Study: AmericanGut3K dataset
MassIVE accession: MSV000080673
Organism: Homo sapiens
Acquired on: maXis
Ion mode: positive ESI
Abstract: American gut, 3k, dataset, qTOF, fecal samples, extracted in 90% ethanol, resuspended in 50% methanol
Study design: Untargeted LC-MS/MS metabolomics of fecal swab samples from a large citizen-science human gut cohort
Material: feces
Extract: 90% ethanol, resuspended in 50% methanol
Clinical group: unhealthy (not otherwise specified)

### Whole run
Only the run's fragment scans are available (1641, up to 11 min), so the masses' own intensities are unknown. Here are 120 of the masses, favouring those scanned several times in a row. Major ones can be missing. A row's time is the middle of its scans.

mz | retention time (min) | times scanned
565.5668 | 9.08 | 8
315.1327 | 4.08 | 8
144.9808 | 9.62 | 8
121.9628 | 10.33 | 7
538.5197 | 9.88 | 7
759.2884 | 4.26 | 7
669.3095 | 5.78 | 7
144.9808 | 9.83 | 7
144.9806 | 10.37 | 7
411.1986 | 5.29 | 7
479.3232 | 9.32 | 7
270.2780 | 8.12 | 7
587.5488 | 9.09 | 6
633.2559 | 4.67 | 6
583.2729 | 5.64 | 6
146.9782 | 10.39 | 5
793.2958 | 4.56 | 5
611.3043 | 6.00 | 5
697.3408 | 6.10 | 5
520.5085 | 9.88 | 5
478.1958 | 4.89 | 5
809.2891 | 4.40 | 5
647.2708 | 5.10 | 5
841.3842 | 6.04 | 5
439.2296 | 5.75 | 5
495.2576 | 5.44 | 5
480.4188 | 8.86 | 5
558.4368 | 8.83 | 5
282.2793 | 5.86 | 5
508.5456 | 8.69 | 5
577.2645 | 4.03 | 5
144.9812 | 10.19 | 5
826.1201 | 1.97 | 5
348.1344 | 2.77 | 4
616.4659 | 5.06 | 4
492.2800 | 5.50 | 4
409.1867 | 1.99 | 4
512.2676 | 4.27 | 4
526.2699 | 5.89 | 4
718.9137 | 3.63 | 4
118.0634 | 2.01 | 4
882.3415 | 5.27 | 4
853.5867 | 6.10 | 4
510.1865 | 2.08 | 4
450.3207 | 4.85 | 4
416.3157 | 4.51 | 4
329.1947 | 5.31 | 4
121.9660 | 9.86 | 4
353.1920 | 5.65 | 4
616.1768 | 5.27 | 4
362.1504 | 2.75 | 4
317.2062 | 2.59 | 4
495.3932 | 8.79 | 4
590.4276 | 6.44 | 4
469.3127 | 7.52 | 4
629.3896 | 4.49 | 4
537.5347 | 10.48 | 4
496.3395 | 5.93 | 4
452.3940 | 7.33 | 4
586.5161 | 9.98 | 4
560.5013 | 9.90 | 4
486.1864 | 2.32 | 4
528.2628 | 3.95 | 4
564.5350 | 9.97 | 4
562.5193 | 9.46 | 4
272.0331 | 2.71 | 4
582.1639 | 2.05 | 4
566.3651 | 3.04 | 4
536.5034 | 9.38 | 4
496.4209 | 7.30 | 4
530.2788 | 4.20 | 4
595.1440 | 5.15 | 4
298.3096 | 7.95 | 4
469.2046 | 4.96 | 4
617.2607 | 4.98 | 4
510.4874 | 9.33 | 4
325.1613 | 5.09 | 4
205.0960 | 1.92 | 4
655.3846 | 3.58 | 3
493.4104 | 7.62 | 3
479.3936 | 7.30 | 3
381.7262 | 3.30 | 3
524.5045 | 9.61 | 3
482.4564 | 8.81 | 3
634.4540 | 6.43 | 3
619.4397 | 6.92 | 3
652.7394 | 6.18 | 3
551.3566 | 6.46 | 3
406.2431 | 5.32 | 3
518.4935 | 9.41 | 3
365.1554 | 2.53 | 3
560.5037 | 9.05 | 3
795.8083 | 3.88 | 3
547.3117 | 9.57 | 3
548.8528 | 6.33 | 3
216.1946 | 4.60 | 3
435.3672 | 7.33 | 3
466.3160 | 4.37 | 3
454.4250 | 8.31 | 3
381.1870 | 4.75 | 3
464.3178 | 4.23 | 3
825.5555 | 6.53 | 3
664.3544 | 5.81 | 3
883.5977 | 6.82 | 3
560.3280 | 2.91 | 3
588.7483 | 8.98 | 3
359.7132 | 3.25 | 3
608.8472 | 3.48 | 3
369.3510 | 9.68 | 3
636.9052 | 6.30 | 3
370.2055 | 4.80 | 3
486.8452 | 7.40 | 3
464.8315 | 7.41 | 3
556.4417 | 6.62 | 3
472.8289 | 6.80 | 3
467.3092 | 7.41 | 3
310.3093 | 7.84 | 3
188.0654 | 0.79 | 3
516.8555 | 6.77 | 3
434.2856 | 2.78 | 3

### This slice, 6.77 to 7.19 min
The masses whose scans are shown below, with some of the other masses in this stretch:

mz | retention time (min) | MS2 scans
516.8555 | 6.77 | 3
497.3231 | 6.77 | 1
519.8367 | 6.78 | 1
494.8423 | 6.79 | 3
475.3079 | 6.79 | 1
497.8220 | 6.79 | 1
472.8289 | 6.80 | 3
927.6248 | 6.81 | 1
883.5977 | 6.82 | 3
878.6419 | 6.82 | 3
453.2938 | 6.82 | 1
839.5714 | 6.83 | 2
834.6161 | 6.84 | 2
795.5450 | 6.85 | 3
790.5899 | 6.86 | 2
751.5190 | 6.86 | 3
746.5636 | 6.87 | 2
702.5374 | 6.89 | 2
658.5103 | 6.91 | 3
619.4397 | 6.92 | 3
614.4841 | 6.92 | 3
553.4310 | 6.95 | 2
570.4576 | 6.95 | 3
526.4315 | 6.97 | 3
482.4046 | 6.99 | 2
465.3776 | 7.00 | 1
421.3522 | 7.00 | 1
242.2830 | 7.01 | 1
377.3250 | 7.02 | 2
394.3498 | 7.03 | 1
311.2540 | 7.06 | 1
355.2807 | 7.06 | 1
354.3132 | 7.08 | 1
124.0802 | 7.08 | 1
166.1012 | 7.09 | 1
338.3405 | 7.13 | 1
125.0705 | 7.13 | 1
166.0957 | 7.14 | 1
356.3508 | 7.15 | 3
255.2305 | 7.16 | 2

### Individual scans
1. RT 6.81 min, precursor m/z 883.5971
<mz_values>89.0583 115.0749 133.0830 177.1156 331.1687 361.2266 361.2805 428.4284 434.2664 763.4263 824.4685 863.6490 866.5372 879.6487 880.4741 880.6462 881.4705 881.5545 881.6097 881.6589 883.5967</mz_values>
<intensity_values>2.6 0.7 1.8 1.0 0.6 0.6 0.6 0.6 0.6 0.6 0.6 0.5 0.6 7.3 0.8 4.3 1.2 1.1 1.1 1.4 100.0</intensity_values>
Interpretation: Best ion formula, uncertain: C43H88NaO16+. Another ion of the same compound would help confirm this.

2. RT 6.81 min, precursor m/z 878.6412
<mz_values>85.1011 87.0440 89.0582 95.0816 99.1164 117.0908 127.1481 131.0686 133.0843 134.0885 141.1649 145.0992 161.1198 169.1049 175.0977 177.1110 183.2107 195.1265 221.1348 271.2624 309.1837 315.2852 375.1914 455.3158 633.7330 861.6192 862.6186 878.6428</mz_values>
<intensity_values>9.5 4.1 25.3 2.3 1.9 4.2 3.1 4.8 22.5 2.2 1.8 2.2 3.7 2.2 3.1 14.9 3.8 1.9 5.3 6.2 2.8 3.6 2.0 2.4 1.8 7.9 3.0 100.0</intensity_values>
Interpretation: Best ion formula, uncertain: C43H92NO16+.
Peak formulas, by exact mass: 85.1011: C6H13+; 87.0440: C4H7O2+; 89.0582: C4H9O2+; 99.1164: C7H15+; 117.0908: C6H13O2+; 127.1481: C9H19+; 131.0686: C6H11O3+; 133.0843: C6H13O3+; 145.0992: C11H13+; 183.2107: C13H27+; 221.1348: C10H21O5+; 271.2624: C17H35O2+; 309.1837: C21H25O2+; 315.2852: C19H39O3+; 375.1914: C25H27O3+; 878.6428: C43H92NO16+ (precursor)
Chance of each structure for C43H88O16 [M+NH4]+: CCCCCCCCCCCCCOCCOCCOCCOCCOCCOCCOCCOCCOCCOCCOCCOCCOCCOCCOCCO: 0.36; CC(C)CCCCCCCCCCOCCOCCOCCOCCOCCOCCOCCOCCOCCOCCOCCOCCOCCOCCOCCO: 0.07; something else: 0.57

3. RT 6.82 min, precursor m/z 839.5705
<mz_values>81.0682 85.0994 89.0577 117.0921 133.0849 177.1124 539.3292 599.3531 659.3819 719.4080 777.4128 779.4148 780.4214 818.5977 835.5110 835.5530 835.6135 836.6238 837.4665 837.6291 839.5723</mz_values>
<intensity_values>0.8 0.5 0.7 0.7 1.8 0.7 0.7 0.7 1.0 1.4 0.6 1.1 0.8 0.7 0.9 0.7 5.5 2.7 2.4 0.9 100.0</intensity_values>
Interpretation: Best ion formula, uncertain: C41H84NaO15+. Another ion of the same compound would help confirm this.

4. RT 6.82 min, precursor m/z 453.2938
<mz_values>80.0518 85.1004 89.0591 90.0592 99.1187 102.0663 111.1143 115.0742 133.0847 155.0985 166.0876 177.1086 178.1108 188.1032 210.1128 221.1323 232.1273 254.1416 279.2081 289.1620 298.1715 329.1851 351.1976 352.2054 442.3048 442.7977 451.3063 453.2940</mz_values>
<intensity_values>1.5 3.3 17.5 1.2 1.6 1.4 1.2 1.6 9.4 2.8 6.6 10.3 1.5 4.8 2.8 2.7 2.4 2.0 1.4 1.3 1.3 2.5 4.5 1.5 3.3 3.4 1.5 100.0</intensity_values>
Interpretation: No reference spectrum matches. No confident formula. By mass alone: 111.1143 C8H15+, 89.0591 C4H9O2+, 85.1004 C6H13+. Often a marker: 89.0591 (polyethylene glycol unit); isomers are possible.

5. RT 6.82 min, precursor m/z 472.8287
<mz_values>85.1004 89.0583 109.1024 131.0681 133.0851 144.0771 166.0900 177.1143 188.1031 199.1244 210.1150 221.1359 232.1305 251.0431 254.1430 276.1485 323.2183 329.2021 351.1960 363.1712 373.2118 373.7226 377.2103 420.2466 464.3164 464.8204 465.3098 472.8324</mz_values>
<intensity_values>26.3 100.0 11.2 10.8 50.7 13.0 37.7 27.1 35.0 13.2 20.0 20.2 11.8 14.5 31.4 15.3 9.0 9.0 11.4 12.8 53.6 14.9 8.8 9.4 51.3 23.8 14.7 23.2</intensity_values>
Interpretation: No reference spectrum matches. No confident formula. By mass alone: 89.0583 C4H9O2+, 85.1004 C6H13+. Often a marker: 89.0583 (polyethylene glycol unit); isomers are possible.

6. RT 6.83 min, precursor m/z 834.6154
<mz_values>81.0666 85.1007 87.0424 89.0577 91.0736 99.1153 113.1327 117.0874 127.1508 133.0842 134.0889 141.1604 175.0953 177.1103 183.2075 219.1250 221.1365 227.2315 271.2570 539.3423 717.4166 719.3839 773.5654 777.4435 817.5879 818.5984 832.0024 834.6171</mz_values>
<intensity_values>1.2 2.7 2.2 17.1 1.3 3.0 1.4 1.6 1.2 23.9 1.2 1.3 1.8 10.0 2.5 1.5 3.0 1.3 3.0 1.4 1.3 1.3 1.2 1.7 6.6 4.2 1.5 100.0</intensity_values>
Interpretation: Best ion formula, uncertain: C41H88NO15+.
Peak formulas, by exact mass: 85.1007: C6H13+; 87.0424: C4H7O2+; 89.0577: C4H9O2+; 91.0736: C4H11O2+; 99.1153: C7H15+; 113.1327: C8H17+; 133.0842: C6H13O3+; 175.0953: C8H15O4+; 183.2075: C13H27+; 221.1365: C10H21O5+; 817.5879: C41H85O15+ (loss of NH3); 834.6171: C41H88NO15+ (precursor)
Chance of each structure for C41H84O15 [M+NH4]+: CCCCCCCCCCCCCOCCOCCOCCOCCOCCOCCOCCOCCOCCOCCOCCOCCOCCOCCO: 0.32; CC(C)CCCCCCCCCCOCCOCCOCCOCCOCCOCCOCCOCCOCCOCCOCCOCCOCCOCCO: 0.05; something else: 0.63

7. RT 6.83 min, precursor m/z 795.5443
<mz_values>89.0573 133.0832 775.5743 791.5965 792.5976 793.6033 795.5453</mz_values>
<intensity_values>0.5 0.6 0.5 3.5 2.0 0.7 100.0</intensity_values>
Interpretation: Best ion formula, uncertain: C39H80NaO14+. Another ion of the same compound would help confirm this.

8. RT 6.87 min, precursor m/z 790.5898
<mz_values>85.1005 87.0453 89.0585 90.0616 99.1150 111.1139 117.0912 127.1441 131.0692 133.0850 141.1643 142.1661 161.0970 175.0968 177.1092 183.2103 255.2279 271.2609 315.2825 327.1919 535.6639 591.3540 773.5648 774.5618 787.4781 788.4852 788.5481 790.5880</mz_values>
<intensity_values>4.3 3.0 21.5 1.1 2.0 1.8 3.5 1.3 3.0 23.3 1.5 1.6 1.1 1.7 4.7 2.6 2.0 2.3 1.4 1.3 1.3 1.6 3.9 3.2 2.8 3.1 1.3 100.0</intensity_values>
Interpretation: C39H84NO14+; most likely C39H80O14 as [M+NH4]+. No structure assigned.
Peak formulas, by exact mass: 85.1005: C6H13+; 89.0585: C4H9O2+; 99.1150: C7H15+; 117.0912: C6H13O2+; 131.0692: C6H11O3+; 133.0850: C6H13O3+; 141.1643: C10H21+; 175.0968: C8H15O4+; 183.2103: C13H27+; 255.2279: C16H31O2+; 271.2609: C17H35O2+; 327.1919: C21H27O3+; 591.3540: C26H55O14+; 773.5648: C39H81O14+ (loss of NH3); 790.5880: C39H84NO14+ (precursor)
Chance of each structure for C39H80O14 [M+NH4]+: CCCCCCCCCCCCCOCCOCCOCCOCCOCCOCCOCCOCCOCCOCCOCCOCCOCCO: 0.45; CC(C)CCCCCCCCCCOCCOCCOCCOCCOCCOCCOCCOCCOCCOCCOCCOCCOCCO: 0.05; something else: 0.50

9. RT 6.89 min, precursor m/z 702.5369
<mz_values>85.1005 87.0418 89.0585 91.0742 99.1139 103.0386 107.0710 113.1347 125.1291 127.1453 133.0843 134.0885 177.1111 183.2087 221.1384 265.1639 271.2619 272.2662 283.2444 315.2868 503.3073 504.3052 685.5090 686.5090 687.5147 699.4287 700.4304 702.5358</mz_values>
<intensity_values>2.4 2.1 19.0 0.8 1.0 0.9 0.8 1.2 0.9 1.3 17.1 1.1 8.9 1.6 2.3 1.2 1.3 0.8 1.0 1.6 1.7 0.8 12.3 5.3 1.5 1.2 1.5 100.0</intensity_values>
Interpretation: Tentatively CCCCCCCCCCCCCOCCOCCOCCOCCOCCOCCOCCOCCOCCOCCOCCO or a related isomer (C35H72O12, [M+NH4]+). Class: Organooxygen compounds.
Peak formulas, by exact mass: 85.1005: C6H13+; 87.0418: C4H7O2+; 89.0585: C4H9O2+; 91.0742: C4H11O2+; 103.0386: C4H7O3+; 107.0710: C4H11O3+; 133.0843: C6H13O3+; 183.2087: C13H27+; 221.1384: C10H21O5+; 265.1639: C12H25O6+; 271.2619: C17H35O2+; 315.2868: C19H39O3+; 503.3073: C22H47O12+; 685.5090: C35H73O12+ (loss of NH3); 702.5358: C35H76NO12+ (precursor)
Chance of each structure for C35H72O12 [M+NH4]+: CCCCCCCCCCCCCOCCOCCOCCOCCOCCOCCOCCOCCOCCOCCOCCO: 0.41; CC(C)CCCCCCCCCCOCCOCCOCCOCCOCCOCCOCCOCCOCCOCCOCCO: 0.07; something else: 0.52

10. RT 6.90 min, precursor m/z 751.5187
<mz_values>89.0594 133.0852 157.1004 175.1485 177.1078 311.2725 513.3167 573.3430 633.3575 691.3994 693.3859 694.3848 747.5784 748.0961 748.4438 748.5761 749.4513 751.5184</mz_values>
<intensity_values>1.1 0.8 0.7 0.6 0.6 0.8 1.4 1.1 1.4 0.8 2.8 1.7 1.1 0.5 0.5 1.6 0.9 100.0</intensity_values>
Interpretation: Best ion formula, uncertain: C37H76NaO13+. Another ion of the same compound would help confirm this.

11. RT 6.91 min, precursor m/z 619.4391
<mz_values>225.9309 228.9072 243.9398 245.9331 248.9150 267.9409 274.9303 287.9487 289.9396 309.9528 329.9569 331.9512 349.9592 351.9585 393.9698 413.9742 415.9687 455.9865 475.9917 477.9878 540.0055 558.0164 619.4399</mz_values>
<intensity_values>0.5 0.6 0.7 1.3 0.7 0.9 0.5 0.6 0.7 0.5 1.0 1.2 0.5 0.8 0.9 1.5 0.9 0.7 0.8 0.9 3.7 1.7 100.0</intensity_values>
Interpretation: The ion is C31H64NaO10+. Another ion of the same compound would help confirm this.

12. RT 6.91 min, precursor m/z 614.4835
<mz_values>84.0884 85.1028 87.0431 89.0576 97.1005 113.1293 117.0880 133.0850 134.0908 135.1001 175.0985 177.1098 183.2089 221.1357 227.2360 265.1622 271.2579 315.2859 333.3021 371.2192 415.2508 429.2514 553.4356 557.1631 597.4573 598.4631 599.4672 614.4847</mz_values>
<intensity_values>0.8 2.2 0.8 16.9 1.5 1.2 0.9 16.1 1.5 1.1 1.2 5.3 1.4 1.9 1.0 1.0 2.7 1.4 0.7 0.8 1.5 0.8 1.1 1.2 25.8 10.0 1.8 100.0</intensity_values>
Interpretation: Tentatively CCCCCCCCCCCCCOCCOCCOCCOCCOCCOCCOCCOCCOCCO or a related isomer (C31H64O10, [M+NH4]+). Class: Organooxygen compounds.
Peak formulas, by exact mass: 89.0576: C4H9O2+; 97.1005: C7H13+; 133.0850: C6H13O3+; 135.1001: C6H15O3+; 183.2089: C13H27+; 221.1357: C10H21O5+; 315.2859: C19H39O3+; 415.2508: C18H39O10+; 597.4573: C31H65O10+ (loss of NH3); 614.4847: C31H68NO10+ (precursor)
Chance of each structure for C31H64O10 [M+NH4]+: CCCCCCCCCCCCCOCCOCCOCCOCCOCCOCCOCCOCCOCCO: 0.37; CC(C)CCCCCCCCCCOCCOCCOCCOCCOCCOCCOCCOCCOCCO: 0.06; CCCCCCCCCCC(C)COCCOCCOCCOCCOCCOCCOCCOCCOCCO: 0.04; something else: 0.53

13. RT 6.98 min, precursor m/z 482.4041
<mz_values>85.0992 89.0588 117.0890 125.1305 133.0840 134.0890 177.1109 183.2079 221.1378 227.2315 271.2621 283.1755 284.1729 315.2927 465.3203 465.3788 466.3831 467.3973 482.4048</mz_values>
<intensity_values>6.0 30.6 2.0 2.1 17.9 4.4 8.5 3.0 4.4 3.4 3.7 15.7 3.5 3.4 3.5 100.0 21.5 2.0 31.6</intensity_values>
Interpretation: C25H56NO7+; most likely C25H52O7 as [M+NH4]+. No structure assigned. Class: Organooxygen compounds.
Peak formulas, by exact mass: 85.0992: C6H13+; 283.1755: C12H27O7+; 465.3788: C25H53O7+ (loss of NH3); 482.4048: C25H56NO7+ (precursor)
Chance of each structure for C25H52O7 [M+NH4]+: CCCCCCCCCCCCCOCCOCCOCCOCCOCCOCCO: 0.33; CC(C)CCCCCCCCCCOCCOCCOCCOCCOCCOCCO: 0.15; something else: 0.52

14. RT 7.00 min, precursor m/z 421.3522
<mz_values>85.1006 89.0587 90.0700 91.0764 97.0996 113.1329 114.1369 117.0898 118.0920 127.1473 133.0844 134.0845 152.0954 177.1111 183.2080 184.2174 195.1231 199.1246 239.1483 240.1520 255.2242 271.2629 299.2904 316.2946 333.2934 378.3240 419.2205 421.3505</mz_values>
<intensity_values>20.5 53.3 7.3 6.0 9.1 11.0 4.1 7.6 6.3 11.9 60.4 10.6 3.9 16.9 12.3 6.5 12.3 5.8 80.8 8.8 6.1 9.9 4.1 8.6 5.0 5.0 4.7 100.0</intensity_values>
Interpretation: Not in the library, but it fragments like Laureth-5 (CCCCCCCCCCCCOCCOCCOCCOCCOCCO) offset by +14.0157 = +CH2. (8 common, 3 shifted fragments) Likely C23H48O6, observed as [M+H]+. The formula is firmer than the structure.
Peak formulas, by exact mass: 85.1006: C6H13+; 97.0996: C7H13+; 113.1329: C8H17+; 117.0898: C6H13O2+; 127.1473: C9H19+; 183.2080: C13H27+; 195.1231: C8H19O5+; 239.1483: C10H23O6+; 421.3505: C23H49O6+ (precursor)

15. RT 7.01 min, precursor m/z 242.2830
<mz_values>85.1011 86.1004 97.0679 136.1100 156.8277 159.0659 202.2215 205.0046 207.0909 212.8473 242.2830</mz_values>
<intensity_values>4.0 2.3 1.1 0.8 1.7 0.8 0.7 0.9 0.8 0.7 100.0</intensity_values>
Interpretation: The ion is C16H36N+.

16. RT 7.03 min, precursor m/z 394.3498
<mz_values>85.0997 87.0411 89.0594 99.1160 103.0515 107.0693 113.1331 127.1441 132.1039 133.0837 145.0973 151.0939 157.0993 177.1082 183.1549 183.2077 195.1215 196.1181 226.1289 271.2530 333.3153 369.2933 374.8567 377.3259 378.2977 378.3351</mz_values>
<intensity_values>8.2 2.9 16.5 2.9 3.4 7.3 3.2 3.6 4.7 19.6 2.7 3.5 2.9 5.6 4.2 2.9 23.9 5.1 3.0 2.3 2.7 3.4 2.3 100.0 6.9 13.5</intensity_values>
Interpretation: C21H48NO5+; most likely C21H44O5 as [M+NH4]+. No structure assigned. Class: Organooxygen compounds.
Peak formulas, by exact mass: 85.0997: C6H13+; 107.0693: C4H11O3+; 195.1215: C8H19O5+; 196.1181: C7H18NO5+; 377.3259: C21H45O5+ (loss of NH3)
Chance of each structure for C21H44O5 [M+NH4]+: 2-[2-[2-(2-tridecoxyethoxy)ethoxy]ethoxy]ethanol, CCCCCCCCCCCCCOCCOCCOCCOCCO: 0.25; 2-[2-[2-[2-(11-methyldodecoxy)ethoxy]ethoxy]ethoxy]ethanol, CC(C)CCCCCCCCCCOCCOCCOCCOCCO: 0.03; something else: 0.72

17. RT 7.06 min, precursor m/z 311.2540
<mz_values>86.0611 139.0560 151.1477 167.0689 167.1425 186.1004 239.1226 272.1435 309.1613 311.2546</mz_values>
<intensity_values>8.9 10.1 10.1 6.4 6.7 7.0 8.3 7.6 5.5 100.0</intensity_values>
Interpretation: Best ion formula, uncertain: C19H35O3+. A better scan would help confirm this.

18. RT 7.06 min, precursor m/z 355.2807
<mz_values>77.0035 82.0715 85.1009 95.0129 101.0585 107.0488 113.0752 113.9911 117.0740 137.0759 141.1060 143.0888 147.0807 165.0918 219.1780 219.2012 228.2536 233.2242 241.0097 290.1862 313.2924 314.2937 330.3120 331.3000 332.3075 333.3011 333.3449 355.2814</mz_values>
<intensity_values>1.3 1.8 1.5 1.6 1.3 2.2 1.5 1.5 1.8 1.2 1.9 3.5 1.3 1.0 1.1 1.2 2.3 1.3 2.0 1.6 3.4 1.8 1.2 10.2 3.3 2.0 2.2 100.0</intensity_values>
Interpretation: Best ion formula, uncertain: C21H39O4+. A better scan would help confirm this.

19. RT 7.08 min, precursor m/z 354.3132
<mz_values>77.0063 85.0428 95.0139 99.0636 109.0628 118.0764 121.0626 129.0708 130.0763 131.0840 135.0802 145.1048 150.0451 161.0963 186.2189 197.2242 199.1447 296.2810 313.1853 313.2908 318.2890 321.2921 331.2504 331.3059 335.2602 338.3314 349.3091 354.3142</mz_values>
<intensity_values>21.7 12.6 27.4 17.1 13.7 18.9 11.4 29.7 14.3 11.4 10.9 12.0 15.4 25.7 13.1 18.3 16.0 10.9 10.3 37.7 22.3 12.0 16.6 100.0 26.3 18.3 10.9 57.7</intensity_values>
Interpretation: The ion is C23H41NNa+. Another ion of the same compound would help confirm this. Some main peaks are unassigned, so the spectrum may be mixed.

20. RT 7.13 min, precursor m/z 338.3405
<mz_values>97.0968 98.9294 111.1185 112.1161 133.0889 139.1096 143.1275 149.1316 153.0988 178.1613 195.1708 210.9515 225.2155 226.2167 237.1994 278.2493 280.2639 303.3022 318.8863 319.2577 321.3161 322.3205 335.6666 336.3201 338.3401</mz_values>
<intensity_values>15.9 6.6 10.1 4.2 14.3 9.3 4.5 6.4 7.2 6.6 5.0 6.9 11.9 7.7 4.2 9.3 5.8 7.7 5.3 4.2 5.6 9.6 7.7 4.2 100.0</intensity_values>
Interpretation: The ion is C22H44NO+. A better scan would help confirm this.

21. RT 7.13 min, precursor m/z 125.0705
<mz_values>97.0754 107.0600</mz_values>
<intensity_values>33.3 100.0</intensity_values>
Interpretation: C6H9N2O+; most likely C6H8N2O as [M+H]+. No structure assigned. A better scan would help confirm this.
Peak formulas, by exact mass: 97.0754: C5H9N2+ (loss of CO); 107.0600: C6H7N2+ (loss of H2O)
Chance of each structure for C6H8N2O [M+H]+: 1-(1-methylpyrazol-4-yl)ethanone, CC(=O)c1cnn(C)c1: 0.12; 1-(1-methylimidazol-2-yl)ethanone, CC(=O)c1nccn1C: 0.05; 1-(5-methylimidazol-1-yl)ethanone, CC(=O)n1cncc1C: 0.04; something else: 0.79

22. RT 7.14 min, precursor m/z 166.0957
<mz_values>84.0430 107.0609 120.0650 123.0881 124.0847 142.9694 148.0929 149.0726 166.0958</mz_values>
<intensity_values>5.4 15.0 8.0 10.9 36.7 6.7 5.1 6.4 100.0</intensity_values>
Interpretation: C8H12N3O+; most likely C8H11N3O as [M+H]+. No structure assigned. A better scan would help confirm this.
Peak formulas, by exact mass: 84.0430: C4H6NO+ (loss of C4H6N2); 107.0609: C6H7N2+ (loss of C2H5NO); 124.0847: C6H10N3+ (loss of C2H2O); 166.0958: C8H12N3O+ (precursor)

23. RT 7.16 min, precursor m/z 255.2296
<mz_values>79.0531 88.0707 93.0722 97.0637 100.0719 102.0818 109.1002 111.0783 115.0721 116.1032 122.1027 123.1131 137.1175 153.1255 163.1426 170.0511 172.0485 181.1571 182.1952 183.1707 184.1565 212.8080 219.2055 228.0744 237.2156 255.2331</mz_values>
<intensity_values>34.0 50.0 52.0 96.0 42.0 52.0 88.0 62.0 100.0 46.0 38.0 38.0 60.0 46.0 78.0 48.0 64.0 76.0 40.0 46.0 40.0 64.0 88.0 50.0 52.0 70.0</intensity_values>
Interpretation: The ion is C16H31O2+. A better scan would help confirm this. Some main peaks are unassigned, so the spectrum may be mixed.

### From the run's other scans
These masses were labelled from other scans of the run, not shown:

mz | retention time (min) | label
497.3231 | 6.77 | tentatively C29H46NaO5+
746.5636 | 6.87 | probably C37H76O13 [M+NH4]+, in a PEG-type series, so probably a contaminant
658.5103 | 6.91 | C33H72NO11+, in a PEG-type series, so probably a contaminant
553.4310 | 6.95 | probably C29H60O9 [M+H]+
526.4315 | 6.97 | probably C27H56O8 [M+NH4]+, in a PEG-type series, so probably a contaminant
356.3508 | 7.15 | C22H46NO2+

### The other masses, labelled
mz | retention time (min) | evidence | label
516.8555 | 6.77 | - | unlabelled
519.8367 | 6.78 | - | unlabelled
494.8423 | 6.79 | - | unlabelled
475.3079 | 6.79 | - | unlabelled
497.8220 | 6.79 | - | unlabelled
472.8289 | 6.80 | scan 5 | unlabelled
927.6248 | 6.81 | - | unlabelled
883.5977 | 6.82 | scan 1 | tentatively C43H88NaO16+
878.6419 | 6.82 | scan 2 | tentatively C43H92NO16+, in a PEG-type series, so probably a contaminant
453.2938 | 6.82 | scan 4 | unlabelled
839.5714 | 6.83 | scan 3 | tentatively C41H84NaO15+
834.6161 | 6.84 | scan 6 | tentatively C41H88NO15+, in a PEG-type series, so probably a contaminant
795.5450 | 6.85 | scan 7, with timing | probably [M+Na]+ of the molecule that gives 790.5899 (C39H80O14), in a PEG-type series, so probably a contaminant
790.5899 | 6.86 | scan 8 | probably C39H80O14 [M+NH4]+, in a PEG-type series, so probably a contaminant
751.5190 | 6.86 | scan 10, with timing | probably [M+Na]+ of the molecule that gives 746.5636 (C37H76O13), in a PEG-type series, so probably a contaminant
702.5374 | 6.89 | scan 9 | tentatively CCCCCCCCCCCCCOCCOCCOCCOCCOCCOCCOCCOCCOCCOCCOCCO or an isomer, C35H72O12 [M+NH4]+, usually a lab contaminant
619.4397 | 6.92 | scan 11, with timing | probably [M+Na]+ of the molecule that gives 614.4841 (tentatively CCCCCCCCCCCCCOCCOCCOCCOCCOCCOCCOCCOCCOCCO or an isomer), usually a lab contaminant
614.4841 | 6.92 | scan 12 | tentatively CCCCCCCCCCCCCOCCOCCOCCOCCOCCOCCOCCOCCOCCO or an isomer, C31H64O10 [M+NH4]+, usually a lab contaminant
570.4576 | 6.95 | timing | probably [M+NH4]+ of the molecule that gives 553.4310 (C29H60O9)
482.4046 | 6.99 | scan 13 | probably C25H52O7 [M+NH4]+, in a PEG-type series, so probably a contaminant
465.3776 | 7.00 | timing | probably [M+H]+ of the molecule that gives 482.4046 (C25H52O7), in a PEG-type series, so probably a contaminant
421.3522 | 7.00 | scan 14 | probably C23H48O6 [M+H]+
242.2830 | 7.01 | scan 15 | probably C16H36N+
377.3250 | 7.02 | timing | probably [M+H]+ of the molecule that gives 394.3498 (C21H44O5)
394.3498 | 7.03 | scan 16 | probably C21H44O5 [M+NH4]+
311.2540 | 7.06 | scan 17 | tentatively C19H35O3+
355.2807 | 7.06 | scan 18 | tentatively C21H39O4+
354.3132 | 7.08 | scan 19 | probably C23H41NNa+ (the spectrum may be mixed)
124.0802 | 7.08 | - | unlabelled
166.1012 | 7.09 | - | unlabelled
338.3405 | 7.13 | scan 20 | probably C22H44NO+
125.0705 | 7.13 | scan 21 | probably C6H8N2O [M+H]+
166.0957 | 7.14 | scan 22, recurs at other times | probably C8H11N3O [M+H]+ (perhaps background, or a peak's tail)
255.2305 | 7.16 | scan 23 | probably C16H31O2+ (the spectrum may be mixed)

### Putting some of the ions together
- At 6.86 min, 2 masses probably come from one molecule, C39H80O14, in a PEG-type series, so probably a contaminant: 790.5899 [M+NH4]+ and 795.5450 [M+Na]+.
- At 6.87 min, 2 masses probably come from one molecule, C37H76O13, in a PEG-type series, so probably a contaminant: 746.5636 [M+NH4]+ and 751.5190 [M+Na]+.
- At 6.92 min, 2 masses probably come from one molecule, tentatively CCCCCCCCCCCCCOCCOCCOCCOCCOCCOCCOCCOCCOCCO or an isomer (C31H64O10), usually a lab contaminant: 614.4841 [M+NH4]+ and 619.4397 [M+Na]+.
- At 6.95 min, 2 masses probably come from one molecule, C29H60O9: 553.4310 [M+H]+ and 570.4576 [M+NH4]+.
- At 6.99 min, 2 masses probably come from one molecule, C25H52O7, in a PEG-type series, so probably a contaminant: 482.4046 [M+NH4]+ and 465.3776 [M+H]+.
- At 7.03 min, 2 masses probably come from one molecule, C21H44O5: 394.3498 [M+NH4]+ and 377.3250 [M+H]+.